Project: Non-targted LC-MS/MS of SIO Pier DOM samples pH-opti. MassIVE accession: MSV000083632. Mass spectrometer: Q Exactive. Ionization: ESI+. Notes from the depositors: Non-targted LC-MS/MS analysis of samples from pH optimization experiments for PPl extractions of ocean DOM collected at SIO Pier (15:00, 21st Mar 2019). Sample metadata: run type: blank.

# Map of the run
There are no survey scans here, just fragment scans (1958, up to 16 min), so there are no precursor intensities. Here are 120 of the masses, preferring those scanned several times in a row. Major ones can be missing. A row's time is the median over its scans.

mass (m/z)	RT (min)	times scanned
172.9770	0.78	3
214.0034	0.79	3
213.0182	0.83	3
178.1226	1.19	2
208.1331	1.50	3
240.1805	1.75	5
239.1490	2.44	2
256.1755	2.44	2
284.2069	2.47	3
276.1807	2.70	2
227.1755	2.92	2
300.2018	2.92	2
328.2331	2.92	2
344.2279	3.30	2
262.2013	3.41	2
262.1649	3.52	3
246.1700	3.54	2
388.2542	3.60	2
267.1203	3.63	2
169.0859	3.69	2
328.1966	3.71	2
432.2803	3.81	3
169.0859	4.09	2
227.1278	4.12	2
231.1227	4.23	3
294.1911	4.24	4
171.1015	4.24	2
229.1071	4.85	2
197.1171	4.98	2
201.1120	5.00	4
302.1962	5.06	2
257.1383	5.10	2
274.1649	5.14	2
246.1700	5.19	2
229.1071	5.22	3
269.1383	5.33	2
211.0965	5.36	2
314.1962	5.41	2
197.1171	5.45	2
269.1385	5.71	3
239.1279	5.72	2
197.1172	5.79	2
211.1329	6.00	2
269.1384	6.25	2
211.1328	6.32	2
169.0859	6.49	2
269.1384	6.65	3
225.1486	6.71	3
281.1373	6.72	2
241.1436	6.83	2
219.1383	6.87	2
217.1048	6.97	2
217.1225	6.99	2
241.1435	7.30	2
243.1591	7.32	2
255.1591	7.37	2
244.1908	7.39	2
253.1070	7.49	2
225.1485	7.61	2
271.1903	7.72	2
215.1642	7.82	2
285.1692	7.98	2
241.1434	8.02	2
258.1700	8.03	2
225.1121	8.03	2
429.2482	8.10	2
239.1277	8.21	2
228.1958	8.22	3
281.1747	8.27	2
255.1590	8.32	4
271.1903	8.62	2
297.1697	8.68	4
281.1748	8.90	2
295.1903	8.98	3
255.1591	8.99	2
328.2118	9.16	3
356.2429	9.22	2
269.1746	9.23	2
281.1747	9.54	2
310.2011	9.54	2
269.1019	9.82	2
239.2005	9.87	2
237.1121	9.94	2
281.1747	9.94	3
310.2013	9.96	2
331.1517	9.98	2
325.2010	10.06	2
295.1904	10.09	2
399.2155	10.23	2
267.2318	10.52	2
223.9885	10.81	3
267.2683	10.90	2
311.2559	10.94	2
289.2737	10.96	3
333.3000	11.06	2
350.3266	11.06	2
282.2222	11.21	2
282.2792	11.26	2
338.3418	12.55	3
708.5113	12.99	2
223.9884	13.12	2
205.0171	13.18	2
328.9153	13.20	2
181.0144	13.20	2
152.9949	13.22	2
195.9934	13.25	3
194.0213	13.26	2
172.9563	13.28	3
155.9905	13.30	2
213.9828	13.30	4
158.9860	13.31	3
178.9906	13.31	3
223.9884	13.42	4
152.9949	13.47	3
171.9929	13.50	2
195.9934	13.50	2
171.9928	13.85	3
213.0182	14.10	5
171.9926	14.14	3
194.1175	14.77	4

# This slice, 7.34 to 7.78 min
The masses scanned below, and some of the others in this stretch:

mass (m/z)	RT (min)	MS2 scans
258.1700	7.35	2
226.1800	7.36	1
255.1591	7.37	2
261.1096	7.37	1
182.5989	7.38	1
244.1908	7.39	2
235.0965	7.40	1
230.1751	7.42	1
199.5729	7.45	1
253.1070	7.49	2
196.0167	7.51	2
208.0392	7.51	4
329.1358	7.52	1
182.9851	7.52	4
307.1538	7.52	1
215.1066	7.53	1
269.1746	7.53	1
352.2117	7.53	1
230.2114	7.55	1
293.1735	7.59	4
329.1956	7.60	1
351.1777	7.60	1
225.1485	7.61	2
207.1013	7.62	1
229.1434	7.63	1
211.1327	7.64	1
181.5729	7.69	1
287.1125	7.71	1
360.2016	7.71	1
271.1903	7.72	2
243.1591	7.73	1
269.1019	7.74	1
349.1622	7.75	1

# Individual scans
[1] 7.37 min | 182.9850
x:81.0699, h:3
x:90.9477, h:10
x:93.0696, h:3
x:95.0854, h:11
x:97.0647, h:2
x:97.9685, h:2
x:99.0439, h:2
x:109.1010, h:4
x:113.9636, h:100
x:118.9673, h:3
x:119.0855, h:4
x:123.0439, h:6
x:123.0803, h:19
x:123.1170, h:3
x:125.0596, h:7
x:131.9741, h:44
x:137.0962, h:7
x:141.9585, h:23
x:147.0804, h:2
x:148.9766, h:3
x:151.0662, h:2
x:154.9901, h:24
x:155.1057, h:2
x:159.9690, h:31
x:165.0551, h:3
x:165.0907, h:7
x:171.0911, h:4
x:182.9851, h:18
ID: Probably not a sample metabolite as such: iron adduct ion, FeC5H7N2O2+. A better scan would help confirm this.

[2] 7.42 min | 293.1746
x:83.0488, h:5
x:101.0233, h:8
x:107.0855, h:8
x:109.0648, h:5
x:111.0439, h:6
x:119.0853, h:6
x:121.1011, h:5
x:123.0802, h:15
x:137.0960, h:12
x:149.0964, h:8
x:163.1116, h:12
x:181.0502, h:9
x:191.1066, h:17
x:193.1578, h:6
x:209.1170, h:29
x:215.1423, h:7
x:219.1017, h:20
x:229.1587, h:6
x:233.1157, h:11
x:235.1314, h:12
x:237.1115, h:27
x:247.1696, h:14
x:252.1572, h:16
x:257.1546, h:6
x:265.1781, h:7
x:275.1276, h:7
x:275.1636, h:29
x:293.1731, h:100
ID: The ion is C17H25O4+.
Peak assignments: 83.0488 C5H7O+; 101.0233 C4H5O3+; 107.0855 C8H11+; 109.0648 C7H9O+; 111.0439 C6H7O2+; 119.0853 C9H11+; 121.1011 C9H13+; 123.0802 C8H11O+; 137.0960 C9H13O+; 149.0964 C10H13O+; 163.1116 C11H15O+; 181.0502 C9H9O4+; 191.1066 C12H15O2+; 193.1578 C13H21O+; 209.1170 C12H17O3+ loss of C5H8O; 215.1423 C15H19O+ loss of C2H6O3; 219.1017 C13H15O3+ loss of C4H10O; 229.1587 C16H21O+ loss of CH2O2 + H2O; 237.1115 C13H17O4+ loss of C4H8; 247.1696 C16H23O2+ loss of CH2O2; 275.1636 C17H23O3+ loss of H2O; 293.1731 C17H25O4+ precursor

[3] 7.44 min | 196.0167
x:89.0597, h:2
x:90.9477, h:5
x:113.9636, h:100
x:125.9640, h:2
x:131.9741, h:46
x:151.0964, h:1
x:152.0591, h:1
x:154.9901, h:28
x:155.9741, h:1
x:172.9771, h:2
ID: Likely inorganic or metal-containing ion.

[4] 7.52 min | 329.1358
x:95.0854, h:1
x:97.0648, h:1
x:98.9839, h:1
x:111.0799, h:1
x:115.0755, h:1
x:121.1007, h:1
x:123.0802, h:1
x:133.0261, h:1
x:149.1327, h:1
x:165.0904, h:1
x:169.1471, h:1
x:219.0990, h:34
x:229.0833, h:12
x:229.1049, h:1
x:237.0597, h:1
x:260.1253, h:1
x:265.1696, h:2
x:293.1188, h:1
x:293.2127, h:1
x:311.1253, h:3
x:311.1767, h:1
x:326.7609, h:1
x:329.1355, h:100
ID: Best ion formula, uncertain: C17H22NaO5+.
Peak assignments: 219.0990 C11H16NaO3+; 229.0833 C12H14NaO3+; 311.1253 C17H20NaO4+ loss of H2O; 329.1355 C17H22NaO5+ precursor

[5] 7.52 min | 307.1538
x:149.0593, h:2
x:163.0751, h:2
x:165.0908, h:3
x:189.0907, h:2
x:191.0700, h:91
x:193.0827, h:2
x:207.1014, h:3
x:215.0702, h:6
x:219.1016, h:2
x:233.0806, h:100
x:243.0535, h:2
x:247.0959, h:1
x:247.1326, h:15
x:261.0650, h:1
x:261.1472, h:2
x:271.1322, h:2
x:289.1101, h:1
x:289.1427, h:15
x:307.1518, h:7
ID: Ion C17H23O5+, likely [M+H]+ of C17H22O5; structure open.
Peak assignments: 191.0700 C11H11O3+; 233.0806 C13H13O4+ loss of C4H10O; 247.1326 C15H19O3+ loss of C2H4O2; 289.1427 C17H21O4+ loss of H2O; 307.1518 C17H23O5+ precursor

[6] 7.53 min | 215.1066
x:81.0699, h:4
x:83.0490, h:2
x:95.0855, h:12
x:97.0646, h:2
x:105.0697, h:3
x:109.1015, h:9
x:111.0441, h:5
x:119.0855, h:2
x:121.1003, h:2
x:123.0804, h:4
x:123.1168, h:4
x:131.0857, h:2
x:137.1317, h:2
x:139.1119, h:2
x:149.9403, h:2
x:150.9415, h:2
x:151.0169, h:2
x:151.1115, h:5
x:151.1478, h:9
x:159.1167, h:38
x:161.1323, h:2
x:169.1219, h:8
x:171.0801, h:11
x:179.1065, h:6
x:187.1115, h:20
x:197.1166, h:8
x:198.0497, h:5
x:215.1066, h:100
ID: The ion is C14H15O2+.
Peak assignments: 81.0699 C6H9+; 83.0490 C5H7O+; 95.0855 C7H11+; 97.0646 C6H9O+; 105.0697 C8H9+; 111.0441 C6H7O2+; 119.0855 C9H11+ loss of C5H4O2; 123.0804 C8H11O+ loss of C6H4O; 131.0857 C10H11+ loss of C4H4O2; 159.1167 C12H15+ loss of C2O2; 171.0801 C12H11O+ loss of C2H4O; 187.1115 C13H15O+ loss of CO; 215.1066 C14H15O2+ precursor

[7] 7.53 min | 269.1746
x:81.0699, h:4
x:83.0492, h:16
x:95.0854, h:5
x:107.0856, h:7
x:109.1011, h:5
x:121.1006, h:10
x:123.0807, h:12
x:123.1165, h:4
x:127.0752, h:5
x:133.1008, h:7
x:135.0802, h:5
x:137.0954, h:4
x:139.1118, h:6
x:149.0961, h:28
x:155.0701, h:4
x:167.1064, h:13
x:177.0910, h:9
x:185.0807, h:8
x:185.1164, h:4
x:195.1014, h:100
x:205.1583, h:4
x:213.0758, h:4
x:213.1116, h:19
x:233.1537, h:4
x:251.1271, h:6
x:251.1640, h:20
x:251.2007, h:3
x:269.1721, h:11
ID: The ion is C15H25O4+.
Peak assignments: 83.0492 C5H7O+; 95.0854 C7H11+; 107.0856 C8H11+; 109.1011 C8H13+; 121.1006 C9H13+; 123.0807 C8H11O+; 127.0752 C7H11O2+; 133.1008 C10H13+; 135.0802 C9H11O+; 137.0954 C9H13O+; 139.1118 C9H15O+; 149.0961 C10H13O+; 155.0701 C8H11O3+; 167.1064 C10H15O2+; 185.0807 C9H13O4+ loss of C6H12; 195.1014 C11H15O3+ loss of C4H10O; 205.1583 C14H21O+ loss of CH2O2 + H2O; 213.1116 C11H17O4+ loss of C4H8; 251.1640 C15H23O3+ loss of H2O; 269.1721 C15H25O4+ precursor

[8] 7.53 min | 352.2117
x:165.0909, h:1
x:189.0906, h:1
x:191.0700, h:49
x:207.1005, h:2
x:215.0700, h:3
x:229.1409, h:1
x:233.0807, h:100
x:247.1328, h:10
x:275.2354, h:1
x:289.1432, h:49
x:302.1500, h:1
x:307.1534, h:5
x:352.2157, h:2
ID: Best ion formula, uncertain: C19H30NO5+. This ion alone may not settle the call. Some main peaks are unassigned, so the spectrum may be mixed.

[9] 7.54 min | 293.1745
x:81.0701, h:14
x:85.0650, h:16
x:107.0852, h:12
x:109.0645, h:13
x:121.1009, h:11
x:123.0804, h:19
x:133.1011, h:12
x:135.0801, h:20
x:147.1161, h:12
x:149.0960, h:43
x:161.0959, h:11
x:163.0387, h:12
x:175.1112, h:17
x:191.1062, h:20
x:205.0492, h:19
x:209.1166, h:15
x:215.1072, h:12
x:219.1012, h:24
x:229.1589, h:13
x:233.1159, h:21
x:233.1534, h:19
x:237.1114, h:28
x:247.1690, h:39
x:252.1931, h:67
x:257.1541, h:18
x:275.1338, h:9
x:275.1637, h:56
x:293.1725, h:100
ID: Losses from the precursor: H2O to 275.1637, CH2O2 to 247.1690, C4H8 to 237.1114, C2H4O2 to 233.1534. Fragments with one fitting formula: 149.0960 C10H13O+, 135.0801 C9H11O+, 133.1011 C10H13+, 123.0804 C8H11O+, 121.1009 C9H13+, 109.0645 C7H9O+, 107.0852 C8H11+, 85.0650 C5H9O+, 81.0701 C6H9+.

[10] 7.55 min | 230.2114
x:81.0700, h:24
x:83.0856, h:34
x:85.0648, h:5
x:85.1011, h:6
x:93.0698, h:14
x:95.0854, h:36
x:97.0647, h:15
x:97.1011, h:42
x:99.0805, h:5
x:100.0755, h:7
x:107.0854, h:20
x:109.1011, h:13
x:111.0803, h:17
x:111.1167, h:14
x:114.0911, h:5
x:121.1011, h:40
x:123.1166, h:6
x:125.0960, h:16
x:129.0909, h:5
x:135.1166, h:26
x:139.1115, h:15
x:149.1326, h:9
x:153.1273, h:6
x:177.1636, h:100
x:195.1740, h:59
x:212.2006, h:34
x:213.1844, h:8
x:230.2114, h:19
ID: The ion is C13H28NO2+. Class: Fatty Acyls.
Peak assignments: 81.0700 C6H9+; 83.0856 C6H11+; 85.0648 C5H9O+; 85.1011 C6H13+; 93.0698 C7H9+; 95.0854 C7H11+; 97.0647 C6H9O+; 97.1011 C7H13+; 99.0805 C6H11O+; 100.0755 C5H10NO+; 107.0854 C8H11+; 109.1011 C8H13+; 111.0803 C7H11O+; 111.1167 C8H15+; 114.0911 C6H12NO+; 121.1011 C9H13+; 123.1166 C9H15+; 125.0960 C8H13O+; 129.0909 C7H13O2+; 135.1166 C10H15+; 149.1326 C11H17+; 153.1273 C10H17O+; 177.1636 C13H21+ loss of 2 H2O + NH3; 195.1740 C13H23O+ loss of H2O + NH3; 212.2006 C13H26NO+ loss of H2O; 213.1844 C13H25O2+ loss of NH3; 230.2114 C13H28NO2+ precursor

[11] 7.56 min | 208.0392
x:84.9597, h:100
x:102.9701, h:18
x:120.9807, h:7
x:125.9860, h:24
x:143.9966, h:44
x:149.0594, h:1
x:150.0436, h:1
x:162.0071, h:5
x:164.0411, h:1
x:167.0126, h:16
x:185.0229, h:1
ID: Probably not a sample metabolite as such: calcium adduct ion, CaC7H10N3O2+.

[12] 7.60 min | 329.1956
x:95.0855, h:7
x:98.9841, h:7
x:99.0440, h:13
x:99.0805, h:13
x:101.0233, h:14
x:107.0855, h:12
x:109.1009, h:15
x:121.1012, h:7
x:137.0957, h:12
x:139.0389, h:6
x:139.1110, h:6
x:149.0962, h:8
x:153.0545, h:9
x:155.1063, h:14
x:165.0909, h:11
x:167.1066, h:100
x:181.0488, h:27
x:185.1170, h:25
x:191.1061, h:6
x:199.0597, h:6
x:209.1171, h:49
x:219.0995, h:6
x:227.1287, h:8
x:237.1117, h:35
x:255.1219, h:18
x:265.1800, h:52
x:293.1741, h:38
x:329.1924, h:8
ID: Best ion formula, uncertain: C17H29O6+.
Peak assignments: 95.0855 C7H11+; 99.0440 C5H7O2+; 99.0805 C6H11O+; 101.0233 C4H5O3+; 107.0855 C8H11+; 109.1009 C8H13+; 121.1012 C9H13+; 137.0957 C9H13O+; 139.0389 C7H7O3+; 139.1110 C9H15O+; 149.0962 C10H13O+; 153.0545 C8H9O3+; 155.1063 C9H15O2+; 165.0909 C10H13O2+; 167.1066 C10H15O2+; 181.0488 C9H9O4+; 185.1170 C10H17O3+; 199.0597 C9H11O5+; 209.1171 C12H17O3+; 255.1219 C13H19O5+ loss of C4H10O; 265.1800 C16H25O3+ loss of CH2O2 + H2O; 293.1741 C17H25O4+ loss of 2 H2O; 329.1924 C17H29O6+ precursor

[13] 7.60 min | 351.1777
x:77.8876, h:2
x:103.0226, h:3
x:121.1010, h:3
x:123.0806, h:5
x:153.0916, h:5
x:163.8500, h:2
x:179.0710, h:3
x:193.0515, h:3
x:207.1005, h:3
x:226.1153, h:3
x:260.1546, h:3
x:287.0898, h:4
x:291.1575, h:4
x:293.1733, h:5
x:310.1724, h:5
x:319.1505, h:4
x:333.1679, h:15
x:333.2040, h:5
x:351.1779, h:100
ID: Best ion formula, uncertain: C17H28NaO6+.

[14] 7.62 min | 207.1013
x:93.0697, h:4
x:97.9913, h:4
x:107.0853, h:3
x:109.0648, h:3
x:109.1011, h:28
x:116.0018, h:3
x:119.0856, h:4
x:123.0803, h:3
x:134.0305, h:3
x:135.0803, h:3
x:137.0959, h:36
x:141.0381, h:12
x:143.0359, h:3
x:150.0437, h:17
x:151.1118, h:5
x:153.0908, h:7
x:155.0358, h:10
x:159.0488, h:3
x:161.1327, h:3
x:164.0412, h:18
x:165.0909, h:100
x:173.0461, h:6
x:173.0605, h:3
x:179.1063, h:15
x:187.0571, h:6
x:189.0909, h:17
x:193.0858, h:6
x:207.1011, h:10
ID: The ion is C12H15O3+.
Peak assignments: 109.1011 C8H13+ loss of C4H2O3; 137.0959 C9H13O+ loss of C3H2O2; 151.1118 C10H15O+ loss of C2O2; 153.0908 C9H13O2+ loss of C3H2O; 165.0909 C10H13O2+ loss of C2H2O; 179.1063 C11H15O2+ loss of CO; 189.0909 C12H13O2+ loss of H2O; 193.0858 C11H13O3+ loss of CH2; 207.1011 C12H15O3+ precursor

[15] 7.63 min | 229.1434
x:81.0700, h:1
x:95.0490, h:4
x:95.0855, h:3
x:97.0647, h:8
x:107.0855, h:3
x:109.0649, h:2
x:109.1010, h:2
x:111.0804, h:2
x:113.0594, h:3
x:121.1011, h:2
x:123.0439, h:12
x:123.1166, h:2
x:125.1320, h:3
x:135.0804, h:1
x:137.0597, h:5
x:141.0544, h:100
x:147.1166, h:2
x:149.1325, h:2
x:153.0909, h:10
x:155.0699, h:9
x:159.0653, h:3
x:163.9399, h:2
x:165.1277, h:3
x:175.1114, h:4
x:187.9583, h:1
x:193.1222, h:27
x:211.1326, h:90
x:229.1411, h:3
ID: Ion C12H21O4+, likely [M+H]+ of C12H20O4; structure open.
Peak assignments: 97.0647 C6H9O+; 123.0439 C7H7O2+; 141.0544 C7H9O3+ loss of C5H12O; 153.0909 C9H13O2+ loss of C3H8O2; 155.0699 C8H11O3+ loss of C4H10O; 175.1114 C12H15O+ loss of 3 H2O; 193.1222 C12H17O2+ loss of 2 H2O; 211.1326 C12H19O3+ loss of H2O; 229.1411 C12H21O4+ precursor

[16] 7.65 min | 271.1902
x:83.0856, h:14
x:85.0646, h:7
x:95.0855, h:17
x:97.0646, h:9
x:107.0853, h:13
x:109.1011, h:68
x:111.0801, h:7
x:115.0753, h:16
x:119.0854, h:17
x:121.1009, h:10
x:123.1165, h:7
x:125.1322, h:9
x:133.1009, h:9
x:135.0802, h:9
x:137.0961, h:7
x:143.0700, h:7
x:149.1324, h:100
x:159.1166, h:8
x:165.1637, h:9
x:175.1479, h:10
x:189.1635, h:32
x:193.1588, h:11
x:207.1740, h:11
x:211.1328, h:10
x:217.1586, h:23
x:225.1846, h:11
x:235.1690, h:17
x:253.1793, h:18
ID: Ion C15H27O4+, likely [M+H]+ of C15H26O4; structure open.
Peak assignments: 83.0856 C6H11+; 85.0646 C5H9O+; 95.0855 C7H11+; 97.0646 C6H9O+; 107.0853 C8H11+; 109.1011 C8H13+; 111.0801 C7H11O+; 115.0753 C6H11O2+; 119.0854 C9H11+; 121.1009 C9H13+; 123.1165 C9H15+; 125.1322 C9H17+; 133.1009 C10H13+; 135.0802 C9H11O+; 137.0961 C9H13O+; 143.0700 C7H11O3+; 149.1324 C11H17+; 159.1166 C12H15+; 165.1637 C12H21+; 175.1479 C13H19+; 189.1635 C14H21+; 193.1588 C13H21O+ loss of C2H6O3; 207.1740 C14H23O+ loss of CH2O2 + H2O; 211.1328 C12H19O3+ loss of C3H8O; 217.1586 C15H21O+ loss of 3 H2O; 225.1846 C14H25O2+ loss of CH2O2; 235.1690 C15H23O2+ loss of 2 H2O; 253.1793 C15H25O3+ loss of H2O

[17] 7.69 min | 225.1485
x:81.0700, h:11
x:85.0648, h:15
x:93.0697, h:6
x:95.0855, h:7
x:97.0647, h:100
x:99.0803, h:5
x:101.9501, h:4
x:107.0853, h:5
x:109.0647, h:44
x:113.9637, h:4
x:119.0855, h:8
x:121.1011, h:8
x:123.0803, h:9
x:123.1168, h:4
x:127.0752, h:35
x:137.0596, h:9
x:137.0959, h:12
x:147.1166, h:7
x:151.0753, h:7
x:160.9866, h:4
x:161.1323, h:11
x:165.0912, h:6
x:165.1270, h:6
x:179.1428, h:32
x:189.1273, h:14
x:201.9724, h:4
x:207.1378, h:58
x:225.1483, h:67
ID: The ion is C13H21O3+.
Peak assignments: 81.0700 C6H9+; 85.0648 C5H9O+; 93.0697 C7H9+; 95.0855 C7H11+; 97.0647 C6H9O+; 99.0803 C6H11O+; 107.0853 C8H11+; 109.0647 C7H9O+; 119.0855 C9H11+; 121.1011 C9H13+; 123.0803 C8H11O+; 123.1168 C9H15+; 127.0752 C7H11O2+ loss of C6H10O; 137.0596 C8H9O2+ loss of C5H12O; 137.0959 C9H13O+ loss of C4H8O2; 147.1166 C11H15+ loss of C2H6O3; 151.0753 C9H11O2+ loss of C4H10O; 161.1323 C12H17+ loss of CH2O2 + H2O; 165.0912 C10H13O2+ loss of C3H8O; 165.1270 C11H17O+ loss of C2H4O2; 179.1428 C12H19O+ loss of CH2O2; 189.1273 C13H17O+ loss of 2 H2O; 207.1378 C13H19O2+ loss of H2O; 225.1483 C13H21O3+ precursor

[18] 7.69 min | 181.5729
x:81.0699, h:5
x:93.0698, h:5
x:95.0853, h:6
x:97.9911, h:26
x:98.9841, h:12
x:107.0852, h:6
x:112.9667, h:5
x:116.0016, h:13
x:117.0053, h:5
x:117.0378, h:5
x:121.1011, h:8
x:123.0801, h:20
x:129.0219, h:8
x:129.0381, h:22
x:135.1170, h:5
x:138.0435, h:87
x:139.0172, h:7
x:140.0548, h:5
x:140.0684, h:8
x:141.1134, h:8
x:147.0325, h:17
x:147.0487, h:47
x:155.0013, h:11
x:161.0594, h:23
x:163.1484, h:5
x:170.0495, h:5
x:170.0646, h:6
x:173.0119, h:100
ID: No confident match or formula.

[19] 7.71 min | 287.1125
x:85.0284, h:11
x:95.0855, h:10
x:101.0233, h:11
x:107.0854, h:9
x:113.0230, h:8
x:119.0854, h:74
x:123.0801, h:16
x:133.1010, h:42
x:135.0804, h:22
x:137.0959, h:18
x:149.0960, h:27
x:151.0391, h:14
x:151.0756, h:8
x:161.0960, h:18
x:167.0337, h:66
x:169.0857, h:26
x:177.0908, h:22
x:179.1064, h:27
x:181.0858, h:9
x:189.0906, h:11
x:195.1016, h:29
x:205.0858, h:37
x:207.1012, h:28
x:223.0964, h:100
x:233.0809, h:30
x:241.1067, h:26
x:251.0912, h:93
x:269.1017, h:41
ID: The ion is C13H19O7+.
Peak assignments: 85.0284 C4H5O2+; 95.0855 C7H11+; 101.0233 C4H5O3+; 107.0854 C8H11+; 113.0230 C5H5O3+; 119.0854 C9H11+; 123.0801 C8H11O+; 133.1010 C10H13+; 135.0804 C9H11O+; 137.0959 C9H13O+; 149.0960 C10H13O+; 151.0391 C8H7O3+; 151.0756 C9H11O2+; 161.0960 C11H13O+; 167.0337 C8H7O4+; 169.0857 C9H13O3+; 177.0908 C11H13O2+; 179.1064 C11H15O2+; 181.0858 C10H13O3+; 189.0906 C12H13O2+; 195.1016 C11H15O3+ loss of C2H4O4; 205.0858 C12H13O3+; 207.1012 C12H15O3+ loss of CH4O4; 223.0964 C12H15O4+ loss of CH2O2 + H2O; 233.0809 C13H13O4+ loss of 3 H2O; 241.1067 C12H17O5+ loss of CH2O2; 251.0912 C13H15O5+ loss of 2 H2O; 269.1017 C13H17O6+ loss of H2O

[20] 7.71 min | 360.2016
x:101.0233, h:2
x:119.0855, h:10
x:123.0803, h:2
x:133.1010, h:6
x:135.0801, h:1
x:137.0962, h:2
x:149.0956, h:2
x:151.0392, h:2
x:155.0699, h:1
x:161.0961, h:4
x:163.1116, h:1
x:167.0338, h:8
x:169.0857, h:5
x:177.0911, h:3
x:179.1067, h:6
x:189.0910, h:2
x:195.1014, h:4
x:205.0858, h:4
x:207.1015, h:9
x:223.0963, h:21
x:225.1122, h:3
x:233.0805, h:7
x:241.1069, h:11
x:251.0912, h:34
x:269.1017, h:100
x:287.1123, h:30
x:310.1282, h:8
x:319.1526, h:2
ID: Ion C17H30NO7+, likely [M+NH4]+ of C17H26O7; structure open. Some main peaks are unassigned, so the spectrum may be mixed.

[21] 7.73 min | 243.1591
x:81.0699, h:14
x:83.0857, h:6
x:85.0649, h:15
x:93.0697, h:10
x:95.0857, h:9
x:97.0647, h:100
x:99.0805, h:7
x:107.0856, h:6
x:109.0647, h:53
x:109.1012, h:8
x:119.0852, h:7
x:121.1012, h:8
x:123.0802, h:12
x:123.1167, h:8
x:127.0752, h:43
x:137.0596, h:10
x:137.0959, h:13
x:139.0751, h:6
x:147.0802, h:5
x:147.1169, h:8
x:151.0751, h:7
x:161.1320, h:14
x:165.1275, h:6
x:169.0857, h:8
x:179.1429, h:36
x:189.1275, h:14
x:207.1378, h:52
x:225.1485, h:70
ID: Ion C13H23O4+, likely [M+H]+ of C13H22O4; structure open.
Peak assignments: 81.0699 C6H9+; 83.0857 C6H11+; 85.0649 C5H9O+; 93.0697 C7H9+; 95.0857 C7H11+; 97.0647 C6H9O+; 99.0805 C6H11O+; 107.0856 C8H11+; 109.0647 C7H9O+; 109.1012 C8H13+; 119.0852 C9H11+; 121.1012 C9H13+; 123.0802 C8H11O+; 123.1167 C9H15+; 127.0752 C7H11O2+; 137.0959 C9H13O+; 139.0751 C8H11O2+; 147.0802 C10H11O+; 147.1169 C11H15+; 161.1320 C12H17+; 165.1275 C11H17O+ loss of C2H6O3; 169.0857 C9H13O3+ loss of C4H10O; 179.1429 C12H19O+ loss of CH2O2 + H2O; 189.1275 C13H17O+ loss of 3 H2O; 207.1378 C13H19O2+ loss of 2 H2O; 225.1485 C13H21O3+ loss of H2O

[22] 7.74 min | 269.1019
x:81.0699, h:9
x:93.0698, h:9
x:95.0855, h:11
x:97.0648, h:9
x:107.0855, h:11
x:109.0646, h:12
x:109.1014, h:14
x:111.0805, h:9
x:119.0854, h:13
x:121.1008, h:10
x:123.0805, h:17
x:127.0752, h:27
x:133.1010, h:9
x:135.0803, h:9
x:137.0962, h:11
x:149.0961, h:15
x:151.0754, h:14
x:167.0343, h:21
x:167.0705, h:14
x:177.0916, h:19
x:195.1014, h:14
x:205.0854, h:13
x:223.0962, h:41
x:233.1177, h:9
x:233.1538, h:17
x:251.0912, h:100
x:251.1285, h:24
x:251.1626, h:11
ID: The ion is C13H17O6+.
Peak assignments: 81.0699 C6H9+; 93.0698 C7H9+; 95.0855 C7H11+; 97.0648 C6H9O+; 107.0855 C8H11+; 109.0646 C7H9O+; 109.1014 C8H13+; 111.0805 C7H11O+; 119.0854 C9H11+; 121.1008 C9H13+; 123.0805 C8H11O+; 127.0752 C7H11O2+; 133.1010 C10H13+; 135.0803 C9H11O+; 137.0962 C9H13O+; 149.0961 C10H13O+; 151.0754 C9H11O2+; 167.0343 C8H7O4+; 167.0705 C9H11O3+; 177.0916 C11H13O2+ loss of C2H4O4; 195.1014 C11H15O3+ loss of C2H2O3; 205.0854 C12H13O3+ loss of CH2O2 + H2O; 223.0962 C12H15O4+ loss of CH2O2; 251.0912 C13H15O5+ loss of H2O

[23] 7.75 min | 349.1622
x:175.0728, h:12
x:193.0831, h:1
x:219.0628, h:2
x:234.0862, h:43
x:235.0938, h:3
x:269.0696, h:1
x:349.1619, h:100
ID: Best ion formula, uncertain: C17H26NaO6+.
Peak assignments: 175.0728 C9H12NaO2+; 219.0628 C10H12NaO4+; 234.0862 C11H15NaO4+•; 235.0938 C11H16NaO4+; 349.1619 C17H26NaO6+ precursor

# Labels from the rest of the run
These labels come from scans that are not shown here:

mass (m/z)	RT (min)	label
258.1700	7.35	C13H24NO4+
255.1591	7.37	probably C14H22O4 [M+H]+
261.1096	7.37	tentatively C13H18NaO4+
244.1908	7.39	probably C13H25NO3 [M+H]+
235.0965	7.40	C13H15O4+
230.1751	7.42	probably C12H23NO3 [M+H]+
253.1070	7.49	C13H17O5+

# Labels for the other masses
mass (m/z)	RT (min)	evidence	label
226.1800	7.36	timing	probably [M+H-H2O]+ of the molecule that gives 244.1908 (C13H25NO3)
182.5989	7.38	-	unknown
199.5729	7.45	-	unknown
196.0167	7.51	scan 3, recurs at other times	probably an inorganic or metal-containing ion (perhaps background, or a peak's tail)
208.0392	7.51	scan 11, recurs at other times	probably a calcium adduct ion (perhaps background, or a peak's tail)
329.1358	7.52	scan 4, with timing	probably [M+Na]+ of the molecule that gives 307.1538 (C17H22O5)
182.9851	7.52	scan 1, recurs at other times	probably an iron adduct ion (perhaps background, or a peak's tail)
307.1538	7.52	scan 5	probably C17H22O5 [M+H]+
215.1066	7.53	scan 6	C14H15O2+
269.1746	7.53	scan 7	C15H25O4+
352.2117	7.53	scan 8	tentatively C19H30NO5+ (the spectrum may be mixed)
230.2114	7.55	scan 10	C13H28NO2+
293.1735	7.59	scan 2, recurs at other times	C17H25O4+ (perhaps background, or a peak's tail)
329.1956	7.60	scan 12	tentatively C17H29O6+
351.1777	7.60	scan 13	tentatively C17H28NaO6+
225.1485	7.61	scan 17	C13H21O3+
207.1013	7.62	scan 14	C12H15O3+
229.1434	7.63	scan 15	probably C12H20O4 [M+H]+
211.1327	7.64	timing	probably [M+H-H2O]+ of the molecule that gives 229.1434 (C12H20O4)
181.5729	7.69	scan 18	unknown
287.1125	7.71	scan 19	C13H19O7+
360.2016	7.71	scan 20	probably C17H26O7 [M+NH4]+ (the spectrum may be mixed)
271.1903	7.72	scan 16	probably C15H26O4 [M+H]+
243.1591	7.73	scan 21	probably C13H22O4 [M+H]+
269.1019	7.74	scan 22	C13H17O6+
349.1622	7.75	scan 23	tentatively C17H26NaO6+

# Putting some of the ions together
- At 7.39 min, 2 masses probably come from one molecule, C13H25NO3: 244.1908 [M+H]+ and 226.1800 [M+H-H2O]+.
- At 7.52 min, 2 masses probably come from one molecule, C17H22O5: 307.1538 [M+H]+ and 329.1358 [M+Na]+.
- At 7.63 min, 2 masses probably come from one molecule, C12H20O4: 229.1434 [M+H]+ and 211.1327 [M+H-H2O]+.